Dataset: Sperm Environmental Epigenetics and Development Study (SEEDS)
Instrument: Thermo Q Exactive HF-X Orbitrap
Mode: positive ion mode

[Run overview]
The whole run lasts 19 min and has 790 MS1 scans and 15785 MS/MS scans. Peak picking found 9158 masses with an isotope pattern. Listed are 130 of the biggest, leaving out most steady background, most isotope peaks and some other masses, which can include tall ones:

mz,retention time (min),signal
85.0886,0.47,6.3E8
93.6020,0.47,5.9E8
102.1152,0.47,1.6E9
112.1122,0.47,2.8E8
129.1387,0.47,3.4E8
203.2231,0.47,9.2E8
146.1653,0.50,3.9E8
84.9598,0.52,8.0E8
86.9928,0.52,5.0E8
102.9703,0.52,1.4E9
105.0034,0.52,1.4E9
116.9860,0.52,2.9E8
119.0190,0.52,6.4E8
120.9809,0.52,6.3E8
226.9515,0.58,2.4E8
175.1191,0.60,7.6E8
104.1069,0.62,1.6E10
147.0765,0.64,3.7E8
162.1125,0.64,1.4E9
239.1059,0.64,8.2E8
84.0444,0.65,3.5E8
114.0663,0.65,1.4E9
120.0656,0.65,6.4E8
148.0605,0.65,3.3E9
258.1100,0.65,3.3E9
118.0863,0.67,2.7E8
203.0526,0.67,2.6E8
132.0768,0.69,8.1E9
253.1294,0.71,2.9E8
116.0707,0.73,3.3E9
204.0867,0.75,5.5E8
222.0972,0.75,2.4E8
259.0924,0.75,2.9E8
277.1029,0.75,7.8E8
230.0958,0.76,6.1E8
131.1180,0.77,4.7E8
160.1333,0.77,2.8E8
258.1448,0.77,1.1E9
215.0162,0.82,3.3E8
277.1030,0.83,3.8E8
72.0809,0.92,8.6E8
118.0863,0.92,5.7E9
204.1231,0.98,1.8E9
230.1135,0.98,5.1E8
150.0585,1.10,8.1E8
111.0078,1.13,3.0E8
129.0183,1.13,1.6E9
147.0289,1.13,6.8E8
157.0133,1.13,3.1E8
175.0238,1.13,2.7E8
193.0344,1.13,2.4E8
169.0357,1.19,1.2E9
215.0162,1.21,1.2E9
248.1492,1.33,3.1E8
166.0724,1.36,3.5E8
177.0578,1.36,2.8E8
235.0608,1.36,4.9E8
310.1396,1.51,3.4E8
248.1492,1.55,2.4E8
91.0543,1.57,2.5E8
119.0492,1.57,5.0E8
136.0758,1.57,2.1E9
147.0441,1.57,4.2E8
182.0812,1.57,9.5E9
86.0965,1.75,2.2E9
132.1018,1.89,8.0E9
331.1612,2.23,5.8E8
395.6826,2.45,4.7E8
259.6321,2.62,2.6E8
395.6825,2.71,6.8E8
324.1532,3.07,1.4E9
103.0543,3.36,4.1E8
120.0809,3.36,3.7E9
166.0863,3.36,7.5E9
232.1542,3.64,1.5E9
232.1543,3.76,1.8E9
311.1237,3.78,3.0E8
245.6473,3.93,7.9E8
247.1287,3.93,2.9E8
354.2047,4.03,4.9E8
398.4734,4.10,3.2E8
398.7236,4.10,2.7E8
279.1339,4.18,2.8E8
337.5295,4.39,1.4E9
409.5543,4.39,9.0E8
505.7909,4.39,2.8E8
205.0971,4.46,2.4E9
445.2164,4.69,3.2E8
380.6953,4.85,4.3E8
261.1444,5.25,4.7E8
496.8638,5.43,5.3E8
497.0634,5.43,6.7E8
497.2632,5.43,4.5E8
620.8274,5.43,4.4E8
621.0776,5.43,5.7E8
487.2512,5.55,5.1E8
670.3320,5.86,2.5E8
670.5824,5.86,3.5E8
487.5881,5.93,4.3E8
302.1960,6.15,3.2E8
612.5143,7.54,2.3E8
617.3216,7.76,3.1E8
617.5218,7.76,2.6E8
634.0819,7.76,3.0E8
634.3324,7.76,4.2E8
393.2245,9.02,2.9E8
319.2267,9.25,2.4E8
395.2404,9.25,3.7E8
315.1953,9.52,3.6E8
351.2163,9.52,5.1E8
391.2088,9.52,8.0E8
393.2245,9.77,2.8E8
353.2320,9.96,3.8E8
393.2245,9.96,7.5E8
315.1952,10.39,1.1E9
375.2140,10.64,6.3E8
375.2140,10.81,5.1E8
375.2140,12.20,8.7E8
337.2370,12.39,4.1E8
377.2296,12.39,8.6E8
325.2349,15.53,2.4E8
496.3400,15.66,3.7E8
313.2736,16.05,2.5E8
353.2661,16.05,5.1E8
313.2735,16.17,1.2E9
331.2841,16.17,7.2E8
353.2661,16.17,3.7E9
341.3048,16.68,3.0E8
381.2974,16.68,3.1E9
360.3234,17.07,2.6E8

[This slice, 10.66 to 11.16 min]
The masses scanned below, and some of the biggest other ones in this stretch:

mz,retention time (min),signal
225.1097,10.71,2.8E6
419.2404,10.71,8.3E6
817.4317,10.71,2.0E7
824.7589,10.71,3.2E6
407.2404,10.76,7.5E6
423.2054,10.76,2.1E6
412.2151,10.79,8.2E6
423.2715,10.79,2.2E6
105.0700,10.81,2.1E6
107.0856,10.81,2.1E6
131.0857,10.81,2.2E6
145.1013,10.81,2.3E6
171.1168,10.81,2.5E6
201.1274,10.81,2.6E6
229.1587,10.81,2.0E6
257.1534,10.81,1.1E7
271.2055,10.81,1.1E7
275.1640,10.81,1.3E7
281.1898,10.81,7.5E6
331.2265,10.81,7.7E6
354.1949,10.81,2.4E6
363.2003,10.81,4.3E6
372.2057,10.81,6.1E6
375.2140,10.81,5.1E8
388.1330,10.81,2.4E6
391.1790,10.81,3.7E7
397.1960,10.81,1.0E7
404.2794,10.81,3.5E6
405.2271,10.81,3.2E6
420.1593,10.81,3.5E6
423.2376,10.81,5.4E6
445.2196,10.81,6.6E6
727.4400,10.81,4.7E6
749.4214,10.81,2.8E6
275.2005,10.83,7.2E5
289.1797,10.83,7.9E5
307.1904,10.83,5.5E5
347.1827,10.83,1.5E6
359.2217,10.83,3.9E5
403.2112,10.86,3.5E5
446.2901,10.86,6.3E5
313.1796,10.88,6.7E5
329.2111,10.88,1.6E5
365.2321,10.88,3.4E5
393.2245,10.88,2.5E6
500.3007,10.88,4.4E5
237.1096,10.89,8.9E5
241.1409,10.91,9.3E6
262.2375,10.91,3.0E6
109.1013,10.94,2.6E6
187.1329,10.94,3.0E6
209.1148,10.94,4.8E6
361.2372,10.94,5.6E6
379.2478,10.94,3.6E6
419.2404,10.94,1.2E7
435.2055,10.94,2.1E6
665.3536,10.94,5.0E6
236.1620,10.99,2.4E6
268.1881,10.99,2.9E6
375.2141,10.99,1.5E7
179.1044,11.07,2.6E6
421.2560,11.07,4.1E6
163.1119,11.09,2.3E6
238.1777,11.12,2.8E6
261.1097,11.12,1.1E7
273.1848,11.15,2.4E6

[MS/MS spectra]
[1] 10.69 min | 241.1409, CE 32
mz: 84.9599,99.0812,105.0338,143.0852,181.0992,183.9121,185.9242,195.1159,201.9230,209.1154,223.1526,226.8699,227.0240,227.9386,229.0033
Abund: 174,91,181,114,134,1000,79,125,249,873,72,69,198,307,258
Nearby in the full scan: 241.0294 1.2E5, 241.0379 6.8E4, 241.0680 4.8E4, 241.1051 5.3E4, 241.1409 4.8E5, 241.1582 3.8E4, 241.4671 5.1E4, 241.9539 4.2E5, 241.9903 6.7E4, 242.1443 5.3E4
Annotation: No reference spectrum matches. No confident formula. Losses from the precursor: CH4O to 209.1154.

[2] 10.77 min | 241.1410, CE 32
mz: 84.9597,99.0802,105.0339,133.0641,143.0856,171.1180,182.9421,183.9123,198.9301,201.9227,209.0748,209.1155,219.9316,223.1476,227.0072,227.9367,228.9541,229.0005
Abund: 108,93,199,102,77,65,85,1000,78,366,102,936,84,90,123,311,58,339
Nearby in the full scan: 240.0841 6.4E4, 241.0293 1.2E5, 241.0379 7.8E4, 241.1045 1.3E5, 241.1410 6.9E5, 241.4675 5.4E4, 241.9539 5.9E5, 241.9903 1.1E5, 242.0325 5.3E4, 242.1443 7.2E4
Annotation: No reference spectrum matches. No confident formula. Losses from the precursor: CH4O to 209.1155. Fragments with one fitting formula: 99.0802 C6H11O+.

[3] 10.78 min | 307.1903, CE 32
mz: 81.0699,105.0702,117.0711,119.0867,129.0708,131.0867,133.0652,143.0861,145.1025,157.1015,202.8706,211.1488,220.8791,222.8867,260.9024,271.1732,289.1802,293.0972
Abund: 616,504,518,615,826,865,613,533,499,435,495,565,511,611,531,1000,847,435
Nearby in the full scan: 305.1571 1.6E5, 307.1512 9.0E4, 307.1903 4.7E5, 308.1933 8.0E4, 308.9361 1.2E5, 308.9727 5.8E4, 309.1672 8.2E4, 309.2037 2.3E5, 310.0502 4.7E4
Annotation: Best ion formula, uncertain: C18H27O4+.

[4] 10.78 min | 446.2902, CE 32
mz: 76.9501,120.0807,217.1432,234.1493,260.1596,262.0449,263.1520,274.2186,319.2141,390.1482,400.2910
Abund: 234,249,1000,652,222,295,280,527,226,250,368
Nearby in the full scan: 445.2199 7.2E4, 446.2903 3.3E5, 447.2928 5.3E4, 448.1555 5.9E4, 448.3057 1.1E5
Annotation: Best ion formula, uncertain: C26H40NO5+. A better scan would help confirm this.
Assigned peaks: 120.0807 C8H10N+ | 217.1432 C11H21O4+ | 234.1493 C14H20NO2+ | 263.1520 C15H21NO3+• | 319.2141 C19H29NO3+•

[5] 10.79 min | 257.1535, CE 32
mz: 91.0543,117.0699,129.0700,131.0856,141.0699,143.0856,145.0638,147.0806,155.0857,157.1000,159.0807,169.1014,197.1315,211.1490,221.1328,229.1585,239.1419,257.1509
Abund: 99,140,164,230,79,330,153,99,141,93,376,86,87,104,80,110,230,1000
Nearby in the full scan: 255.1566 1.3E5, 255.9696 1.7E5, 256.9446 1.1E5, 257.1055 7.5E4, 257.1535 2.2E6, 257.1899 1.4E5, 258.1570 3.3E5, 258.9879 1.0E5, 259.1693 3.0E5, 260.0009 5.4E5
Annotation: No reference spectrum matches. Ranked ion formulas (unconfirmed): C17H21O2+, score 0.95. If C17H21O2+: fragments: 229.1585 C16H21O+, 221.1328 C17H17+, 211.1490 C16H19+, 169.1014 C13H13+, 159.0807 C11H11O+, 155.0857 C12H11+, 147.0806 C10H11O+, 143.0856 C11H11+, 141.0699 C11H9+, 131.0856 C10H11+, 129.0700 C10H9+, 117.0699 C9H9+, 91.0543 C7H7+. Losses from the precursor: CO to 229.1585, 2 H2O to 221.1328, CH2O2 to 211.1490, C2H4O2 to 197.1315.

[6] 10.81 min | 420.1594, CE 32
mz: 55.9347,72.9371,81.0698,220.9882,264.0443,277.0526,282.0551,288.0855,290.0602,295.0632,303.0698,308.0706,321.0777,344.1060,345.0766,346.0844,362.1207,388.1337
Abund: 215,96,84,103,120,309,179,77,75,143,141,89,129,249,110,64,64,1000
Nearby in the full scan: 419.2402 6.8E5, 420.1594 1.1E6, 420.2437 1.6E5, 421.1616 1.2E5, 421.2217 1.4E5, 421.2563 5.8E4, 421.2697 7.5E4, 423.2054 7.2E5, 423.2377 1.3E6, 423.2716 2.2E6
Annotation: Reads as iron adduct ion (FeC18H35NO4Cl+).

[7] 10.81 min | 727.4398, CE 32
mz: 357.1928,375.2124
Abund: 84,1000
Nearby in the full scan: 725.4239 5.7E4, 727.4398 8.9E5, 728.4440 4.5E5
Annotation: Best ion formula, uncertain: C40H64NaO10+. A better scan would help confirm this.
Assigned peaks: 375.2124 C29H27+

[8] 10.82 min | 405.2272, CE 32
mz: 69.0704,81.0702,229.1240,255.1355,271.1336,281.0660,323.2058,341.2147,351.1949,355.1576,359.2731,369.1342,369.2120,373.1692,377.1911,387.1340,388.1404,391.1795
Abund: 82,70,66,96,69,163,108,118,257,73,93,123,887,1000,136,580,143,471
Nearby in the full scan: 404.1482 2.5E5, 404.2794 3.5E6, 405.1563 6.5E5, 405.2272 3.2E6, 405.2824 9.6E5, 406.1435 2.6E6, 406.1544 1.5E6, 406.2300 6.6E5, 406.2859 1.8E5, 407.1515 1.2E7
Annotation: Best ion formula, uncertain: C23H33O6+. This ion alone may not settle the call. Much of the strong signal is not assigned to this ion.

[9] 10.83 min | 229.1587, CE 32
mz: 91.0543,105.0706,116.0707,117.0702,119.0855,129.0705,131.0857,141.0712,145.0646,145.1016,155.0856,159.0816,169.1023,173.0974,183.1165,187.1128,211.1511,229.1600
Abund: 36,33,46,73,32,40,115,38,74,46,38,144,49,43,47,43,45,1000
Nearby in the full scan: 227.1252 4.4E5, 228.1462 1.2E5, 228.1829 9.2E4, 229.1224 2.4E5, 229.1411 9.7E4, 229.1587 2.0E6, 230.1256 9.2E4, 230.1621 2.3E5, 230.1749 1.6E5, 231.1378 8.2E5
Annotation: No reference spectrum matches. No confident formula. Losses from the precursor: C3H6 to 187.1128, C2H6O to 183.1165, C4H8 to 173.0974. Fragments with one fitting formula: 155.0856 C12H11+, 145.1016 C11H13+, 131.0857 C10H11+, 129.0705 C10H9+, 119.0855 C9H11+, 117.0702 C9H9+, 105.0706 C8H9+, 91.0543 C7H7+. Commonly read as 91.0543 (benzyl or tropylium), though other structures fit.

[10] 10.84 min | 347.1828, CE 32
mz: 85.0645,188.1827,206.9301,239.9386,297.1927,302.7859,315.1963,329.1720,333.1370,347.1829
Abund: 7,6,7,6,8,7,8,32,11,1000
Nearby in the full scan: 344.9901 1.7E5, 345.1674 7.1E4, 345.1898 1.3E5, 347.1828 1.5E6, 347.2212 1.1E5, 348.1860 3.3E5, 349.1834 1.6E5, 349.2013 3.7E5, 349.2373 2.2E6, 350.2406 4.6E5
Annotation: Best ion formula, uncertain: C18H28NaO5+. A better scan would help confirm this.

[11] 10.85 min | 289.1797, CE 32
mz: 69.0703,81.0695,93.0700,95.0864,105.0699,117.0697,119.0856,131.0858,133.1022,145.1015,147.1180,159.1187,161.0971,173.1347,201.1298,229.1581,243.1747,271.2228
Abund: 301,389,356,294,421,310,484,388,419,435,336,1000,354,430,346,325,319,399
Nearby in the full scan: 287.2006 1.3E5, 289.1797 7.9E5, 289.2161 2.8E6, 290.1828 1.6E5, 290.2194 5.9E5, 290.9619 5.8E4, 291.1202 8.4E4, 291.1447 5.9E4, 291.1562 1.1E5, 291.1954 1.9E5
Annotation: Elutes with scan 3, whose fragments include this mass, so it may be a piece formed before the scan. Going by this scan only: Ion formula C18H25O3+; adduct and structure open. The spectrum may be mixed.

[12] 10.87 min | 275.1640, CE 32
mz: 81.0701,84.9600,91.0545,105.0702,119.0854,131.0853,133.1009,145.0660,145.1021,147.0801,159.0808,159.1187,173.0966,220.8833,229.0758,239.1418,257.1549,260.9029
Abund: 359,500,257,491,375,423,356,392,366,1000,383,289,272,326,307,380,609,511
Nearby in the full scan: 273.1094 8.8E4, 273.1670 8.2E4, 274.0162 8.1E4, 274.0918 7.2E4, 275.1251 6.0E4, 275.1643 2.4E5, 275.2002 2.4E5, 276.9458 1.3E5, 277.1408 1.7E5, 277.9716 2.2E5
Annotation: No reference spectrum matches. No confident formula. Fragments with one fitting formula: 133.1009 C10H13+, 131.0853 C10H11+, 119.0854 C9H11+, 105.0702 C8H9+, 91.0545 C7H7+, 81.0701 C6H9+. Commonly read as 91.0545 (benzyl or tropylium), though other structures fit. The spectrum may be mixed.

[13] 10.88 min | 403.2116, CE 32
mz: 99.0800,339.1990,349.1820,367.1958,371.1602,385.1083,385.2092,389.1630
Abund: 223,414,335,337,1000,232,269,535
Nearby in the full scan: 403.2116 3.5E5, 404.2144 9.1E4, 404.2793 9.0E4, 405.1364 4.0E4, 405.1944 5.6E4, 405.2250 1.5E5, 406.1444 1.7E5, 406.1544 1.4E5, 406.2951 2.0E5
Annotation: Best ion formula, uncertain: C23H31O6+. A better scan would help confirm this. Much of the strong signal is not assigned to this ion.

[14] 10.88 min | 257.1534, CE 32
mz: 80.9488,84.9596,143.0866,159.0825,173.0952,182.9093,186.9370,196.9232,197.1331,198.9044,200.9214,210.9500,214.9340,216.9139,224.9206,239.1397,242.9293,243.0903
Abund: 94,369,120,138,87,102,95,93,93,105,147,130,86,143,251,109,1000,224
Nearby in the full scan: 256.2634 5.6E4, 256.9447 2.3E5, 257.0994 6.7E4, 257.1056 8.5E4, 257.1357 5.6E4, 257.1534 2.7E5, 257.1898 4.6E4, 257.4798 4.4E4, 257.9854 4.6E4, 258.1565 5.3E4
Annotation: Ion formula C17H21O2+; adduct and structure open. A better scan would help confirm this. Much of the strong signal is not assigned to this ion. The spectrum may be mixed.

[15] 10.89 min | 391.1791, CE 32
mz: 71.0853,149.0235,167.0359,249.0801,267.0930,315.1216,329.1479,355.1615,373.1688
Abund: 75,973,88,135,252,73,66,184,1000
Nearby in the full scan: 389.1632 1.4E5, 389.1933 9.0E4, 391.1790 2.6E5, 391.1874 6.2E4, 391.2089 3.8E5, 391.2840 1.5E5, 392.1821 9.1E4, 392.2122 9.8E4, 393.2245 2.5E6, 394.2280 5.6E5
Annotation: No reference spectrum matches. Ranked ion formulas (unconfirmed): C19H24FN4O4+, score 0.22. Losses from the precursor: H2O to 373.1688. Fragments with one fitting formula: 71.0853 C5H11+. The spectrum may be mixed.

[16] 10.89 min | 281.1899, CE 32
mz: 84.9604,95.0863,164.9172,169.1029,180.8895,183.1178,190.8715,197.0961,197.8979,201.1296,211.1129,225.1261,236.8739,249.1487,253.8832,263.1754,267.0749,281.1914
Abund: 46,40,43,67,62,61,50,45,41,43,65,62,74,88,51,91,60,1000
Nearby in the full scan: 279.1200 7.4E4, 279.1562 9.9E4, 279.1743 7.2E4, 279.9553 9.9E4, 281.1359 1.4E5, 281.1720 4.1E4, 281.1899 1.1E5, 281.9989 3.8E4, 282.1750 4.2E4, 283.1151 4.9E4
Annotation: Ion formula C20H25O+; adduct and structure open. A better scan would help confirm this. The spectrum may be mixed.

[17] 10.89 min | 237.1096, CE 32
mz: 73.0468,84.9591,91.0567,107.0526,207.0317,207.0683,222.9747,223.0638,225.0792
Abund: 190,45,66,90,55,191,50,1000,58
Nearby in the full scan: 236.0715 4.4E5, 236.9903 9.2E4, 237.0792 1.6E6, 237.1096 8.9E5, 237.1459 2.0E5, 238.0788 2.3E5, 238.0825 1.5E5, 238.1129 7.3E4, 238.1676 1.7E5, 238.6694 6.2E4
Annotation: Reads as siloxane background ion. The spectrum may be mixed.

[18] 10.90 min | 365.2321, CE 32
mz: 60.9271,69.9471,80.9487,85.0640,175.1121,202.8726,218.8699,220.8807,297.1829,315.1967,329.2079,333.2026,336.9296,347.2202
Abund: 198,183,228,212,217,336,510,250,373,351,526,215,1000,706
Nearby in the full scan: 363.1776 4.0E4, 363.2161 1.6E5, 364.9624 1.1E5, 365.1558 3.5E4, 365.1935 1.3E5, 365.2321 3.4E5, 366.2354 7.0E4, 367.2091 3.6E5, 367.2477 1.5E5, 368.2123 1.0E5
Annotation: Ion formula C21H33O5+; adduct and structure open. A better scan would help confirm this.

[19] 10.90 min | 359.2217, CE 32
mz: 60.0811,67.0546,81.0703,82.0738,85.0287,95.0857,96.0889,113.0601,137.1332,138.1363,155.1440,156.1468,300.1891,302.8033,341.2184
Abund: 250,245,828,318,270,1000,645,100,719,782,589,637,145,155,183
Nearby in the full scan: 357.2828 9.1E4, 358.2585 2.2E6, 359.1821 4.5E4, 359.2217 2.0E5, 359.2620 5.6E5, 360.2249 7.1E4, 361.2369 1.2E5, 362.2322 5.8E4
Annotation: Likely formula C22H30O4 ([M+H]+, ion C22H31O4+). The spectrum may be mixed.
Assigned peaks: 67.0546 C5H7+ | 81.0703 C6H9+ | 85.0287 C4H5O2+ | 95.0857 C7H11+ | 113.0601 C6H9O2+ | 137.1332 C10H17+ | 155.1440 C10H19O+

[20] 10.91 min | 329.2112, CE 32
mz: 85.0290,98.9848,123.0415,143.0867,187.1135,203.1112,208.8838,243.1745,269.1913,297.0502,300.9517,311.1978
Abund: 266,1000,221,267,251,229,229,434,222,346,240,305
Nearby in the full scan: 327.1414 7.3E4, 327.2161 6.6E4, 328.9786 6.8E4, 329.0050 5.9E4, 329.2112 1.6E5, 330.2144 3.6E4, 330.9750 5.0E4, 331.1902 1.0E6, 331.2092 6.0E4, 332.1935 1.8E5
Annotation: Ion formula C21H29O3+; adduct and structure open.

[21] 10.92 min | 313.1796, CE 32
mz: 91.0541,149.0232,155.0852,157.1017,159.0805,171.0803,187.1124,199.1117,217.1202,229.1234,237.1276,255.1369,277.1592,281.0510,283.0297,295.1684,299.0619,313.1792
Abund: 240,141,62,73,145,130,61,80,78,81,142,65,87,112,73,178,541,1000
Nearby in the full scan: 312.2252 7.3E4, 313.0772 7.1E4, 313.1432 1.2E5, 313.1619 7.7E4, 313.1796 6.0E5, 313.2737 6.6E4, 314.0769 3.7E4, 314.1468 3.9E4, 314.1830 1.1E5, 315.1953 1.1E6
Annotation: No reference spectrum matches. No confident formula. Losses from the precursor: H2O to 295.1684, 2 H2O to 277.1592. Fragments with one fitting formula: 157.1017 C12H13+, 155.0852 C12H11+, 91.0541 C7H7+. Commonly read as 91.0541 (benzyl or tropylium), though other structures fit.

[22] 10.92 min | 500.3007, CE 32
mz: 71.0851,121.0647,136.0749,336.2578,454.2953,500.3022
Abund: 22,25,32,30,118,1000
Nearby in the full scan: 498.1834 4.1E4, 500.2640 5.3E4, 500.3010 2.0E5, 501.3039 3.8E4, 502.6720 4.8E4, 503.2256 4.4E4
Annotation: Best ion formula, uncertain: C29H42NO6+.
Assigned peaks: 71.0851 C5H11+ | 121.0647 C8H9O+ | 136.0749 C8H10NO+ | 454.2953 C28H40NO4+ | 500.3022 C29H42NO6+ (precursor)
Chance of each structure for C29H41NO6 [M+H]+: SMTP-5, CC(C)=CCCC(C)=CCCC1(C)Oc2c(c(O)cc3c2CN(C(CC(C)C)C(=O)O)C3=O)CC1O (12%) | SMTP-10L, CCC(C)C(C(=O)O)N1Cc2c(cc(O)c3c2OC(C)(CCC=C(C)CCC=C(C)C)C(O)C3)C1=O (4%) | something else (84%)

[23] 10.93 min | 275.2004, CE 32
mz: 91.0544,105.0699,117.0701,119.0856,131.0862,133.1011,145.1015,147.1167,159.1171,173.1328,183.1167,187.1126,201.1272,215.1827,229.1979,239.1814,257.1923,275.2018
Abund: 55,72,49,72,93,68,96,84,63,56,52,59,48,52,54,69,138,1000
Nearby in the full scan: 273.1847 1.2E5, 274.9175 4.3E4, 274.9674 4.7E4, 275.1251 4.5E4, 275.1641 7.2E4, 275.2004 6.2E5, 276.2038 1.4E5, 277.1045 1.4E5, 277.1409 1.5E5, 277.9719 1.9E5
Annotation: Ion formula C18H27O2+; adduct and structure open.
Assigned peaks: 91.0544 C7H7+ | 105.0699 C8H9+ | 117.0701 C9H9+ | 119.0856 C9H11+ | 131.0862 C10H11+ | 133.1011 C10H13+ | 145.1015 C11H13+ | 147.1167 C11H15+ | 159.1171 C12H15+ | 173.1328 C13H17+ | 187.1126 C13H15O+ | 201.1272 C14H17O+ | 275.2018 C18H27O2+ (precursor)

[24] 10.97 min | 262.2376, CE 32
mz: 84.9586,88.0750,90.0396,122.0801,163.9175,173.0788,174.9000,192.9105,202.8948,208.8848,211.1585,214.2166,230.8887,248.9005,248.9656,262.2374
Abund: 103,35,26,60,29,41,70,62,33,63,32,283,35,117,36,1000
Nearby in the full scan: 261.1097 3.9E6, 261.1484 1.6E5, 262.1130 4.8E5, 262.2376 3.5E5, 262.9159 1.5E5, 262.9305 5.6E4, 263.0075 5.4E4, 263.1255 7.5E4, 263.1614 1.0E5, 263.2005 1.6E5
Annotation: Best ion formula, uncertain: C14H32NO3+. The spectrum may be mixed.

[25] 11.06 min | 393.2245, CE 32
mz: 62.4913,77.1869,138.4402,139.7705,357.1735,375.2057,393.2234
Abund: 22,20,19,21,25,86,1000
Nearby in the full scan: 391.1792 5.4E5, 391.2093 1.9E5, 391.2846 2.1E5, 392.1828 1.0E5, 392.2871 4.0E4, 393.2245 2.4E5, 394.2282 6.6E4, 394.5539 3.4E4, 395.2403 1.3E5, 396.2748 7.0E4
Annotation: Ion formula C20H34NaO6+; adduct and structure open. A better scan would help confirm this.

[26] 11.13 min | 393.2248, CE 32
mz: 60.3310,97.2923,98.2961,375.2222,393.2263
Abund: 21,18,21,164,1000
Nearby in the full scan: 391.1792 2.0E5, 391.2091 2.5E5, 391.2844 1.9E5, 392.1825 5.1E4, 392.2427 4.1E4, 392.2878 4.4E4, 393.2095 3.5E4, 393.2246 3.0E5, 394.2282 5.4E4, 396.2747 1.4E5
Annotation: Ion formula C20H34NaO6+; adduct and structure open. This ion alone may not settle the call.

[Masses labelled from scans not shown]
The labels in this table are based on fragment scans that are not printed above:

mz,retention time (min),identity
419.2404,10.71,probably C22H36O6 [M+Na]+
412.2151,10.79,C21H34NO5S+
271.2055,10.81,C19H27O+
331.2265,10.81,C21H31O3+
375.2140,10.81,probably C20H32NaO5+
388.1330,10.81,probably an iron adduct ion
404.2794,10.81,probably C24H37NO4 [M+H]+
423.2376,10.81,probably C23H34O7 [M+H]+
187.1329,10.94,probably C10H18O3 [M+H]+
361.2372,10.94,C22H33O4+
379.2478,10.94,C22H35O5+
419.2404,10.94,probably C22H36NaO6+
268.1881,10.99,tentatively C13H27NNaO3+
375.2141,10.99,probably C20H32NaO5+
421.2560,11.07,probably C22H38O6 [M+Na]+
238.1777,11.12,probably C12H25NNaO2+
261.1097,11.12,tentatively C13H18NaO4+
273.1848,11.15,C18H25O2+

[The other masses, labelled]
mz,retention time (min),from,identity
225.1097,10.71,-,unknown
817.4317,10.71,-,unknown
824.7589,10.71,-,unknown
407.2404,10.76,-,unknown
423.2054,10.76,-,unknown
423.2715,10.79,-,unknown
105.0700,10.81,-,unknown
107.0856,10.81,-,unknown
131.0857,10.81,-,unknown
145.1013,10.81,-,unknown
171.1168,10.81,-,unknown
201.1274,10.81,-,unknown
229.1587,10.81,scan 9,unknown
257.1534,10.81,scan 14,probably C17H21O2+ (the spectrum may be mixed)
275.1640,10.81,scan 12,unknown
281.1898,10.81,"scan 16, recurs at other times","probably C20H25O+ (the spectrum may be mixed) (perhaps background, or a peak's tail)"
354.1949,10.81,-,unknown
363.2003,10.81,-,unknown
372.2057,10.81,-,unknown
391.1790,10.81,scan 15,unknown
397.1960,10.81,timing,probably [M+2Na-H]+ of the molecule that gives 375.2140 (C20H32O5)
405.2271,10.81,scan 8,tentatively C23H33O6+ (the spectrum may be mixed)
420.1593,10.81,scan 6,probably an iron adduct ion
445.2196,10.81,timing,probably [M+Na]+ of the molecule that gives 423.2376 (C23H34O7)
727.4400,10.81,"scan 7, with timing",probably [2M+Na]+ of the molecule that gives 375.2140 (C20H32O5)
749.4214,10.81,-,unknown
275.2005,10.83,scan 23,C18H27O2+
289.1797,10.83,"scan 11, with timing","C18H25O3+, probably an in-source fragment of the molecule that gives 307.1904 (tentatively C18H27O4+)"
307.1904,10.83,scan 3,tentatively C18H27O4+
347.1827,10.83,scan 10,tentatively C18H28NaO5+
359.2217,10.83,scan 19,probably C22H30O4 [M+H]+ (the spectrum may be mixed)
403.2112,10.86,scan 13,tentatively C23H31O6+ (the spectrum may be mixed)
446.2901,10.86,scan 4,tentatively C26H40NO5+
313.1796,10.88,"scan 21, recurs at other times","unknown (perhaps background, or a peak's tail)"
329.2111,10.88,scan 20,probably C21H29O3+
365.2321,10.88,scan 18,probably C21H33O5+
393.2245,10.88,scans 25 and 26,probably C20H34NaO6+
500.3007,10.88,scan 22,tentatively C29H42NO6+
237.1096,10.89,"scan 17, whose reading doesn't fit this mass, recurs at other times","unknown (perhaps background, or a peak's tail)"
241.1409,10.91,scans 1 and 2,unknown
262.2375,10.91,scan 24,tentatively C14H32NO3+ (the spectrum may be mixed)
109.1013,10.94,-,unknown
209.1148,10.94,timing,probably [M+Na]+ of the molecule that gives 187.1329 (C10H18O3)
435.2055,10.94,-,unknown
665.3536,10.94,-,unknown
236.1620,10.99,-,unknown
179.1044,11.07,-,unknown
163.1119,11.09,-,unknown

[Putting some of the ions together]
- At 10.81 min, 2 masses probably come from one molecule, C23H34O7: 423.2376 [M+H]+ and 445.2196 [M+Na]+.
- At 10.81 min, 3 masses probably come from one molecule, C20H32O5: 375.2140 [M+Na]+, 397.1960 [M+2Na-H]+ and 727.4400 [2M+Na]+.
- At 10.94 min, 2 masses probably come from one molecule, C10H18O3: 187.1329 [M+H]+ and 209.1148 [M+Na]+.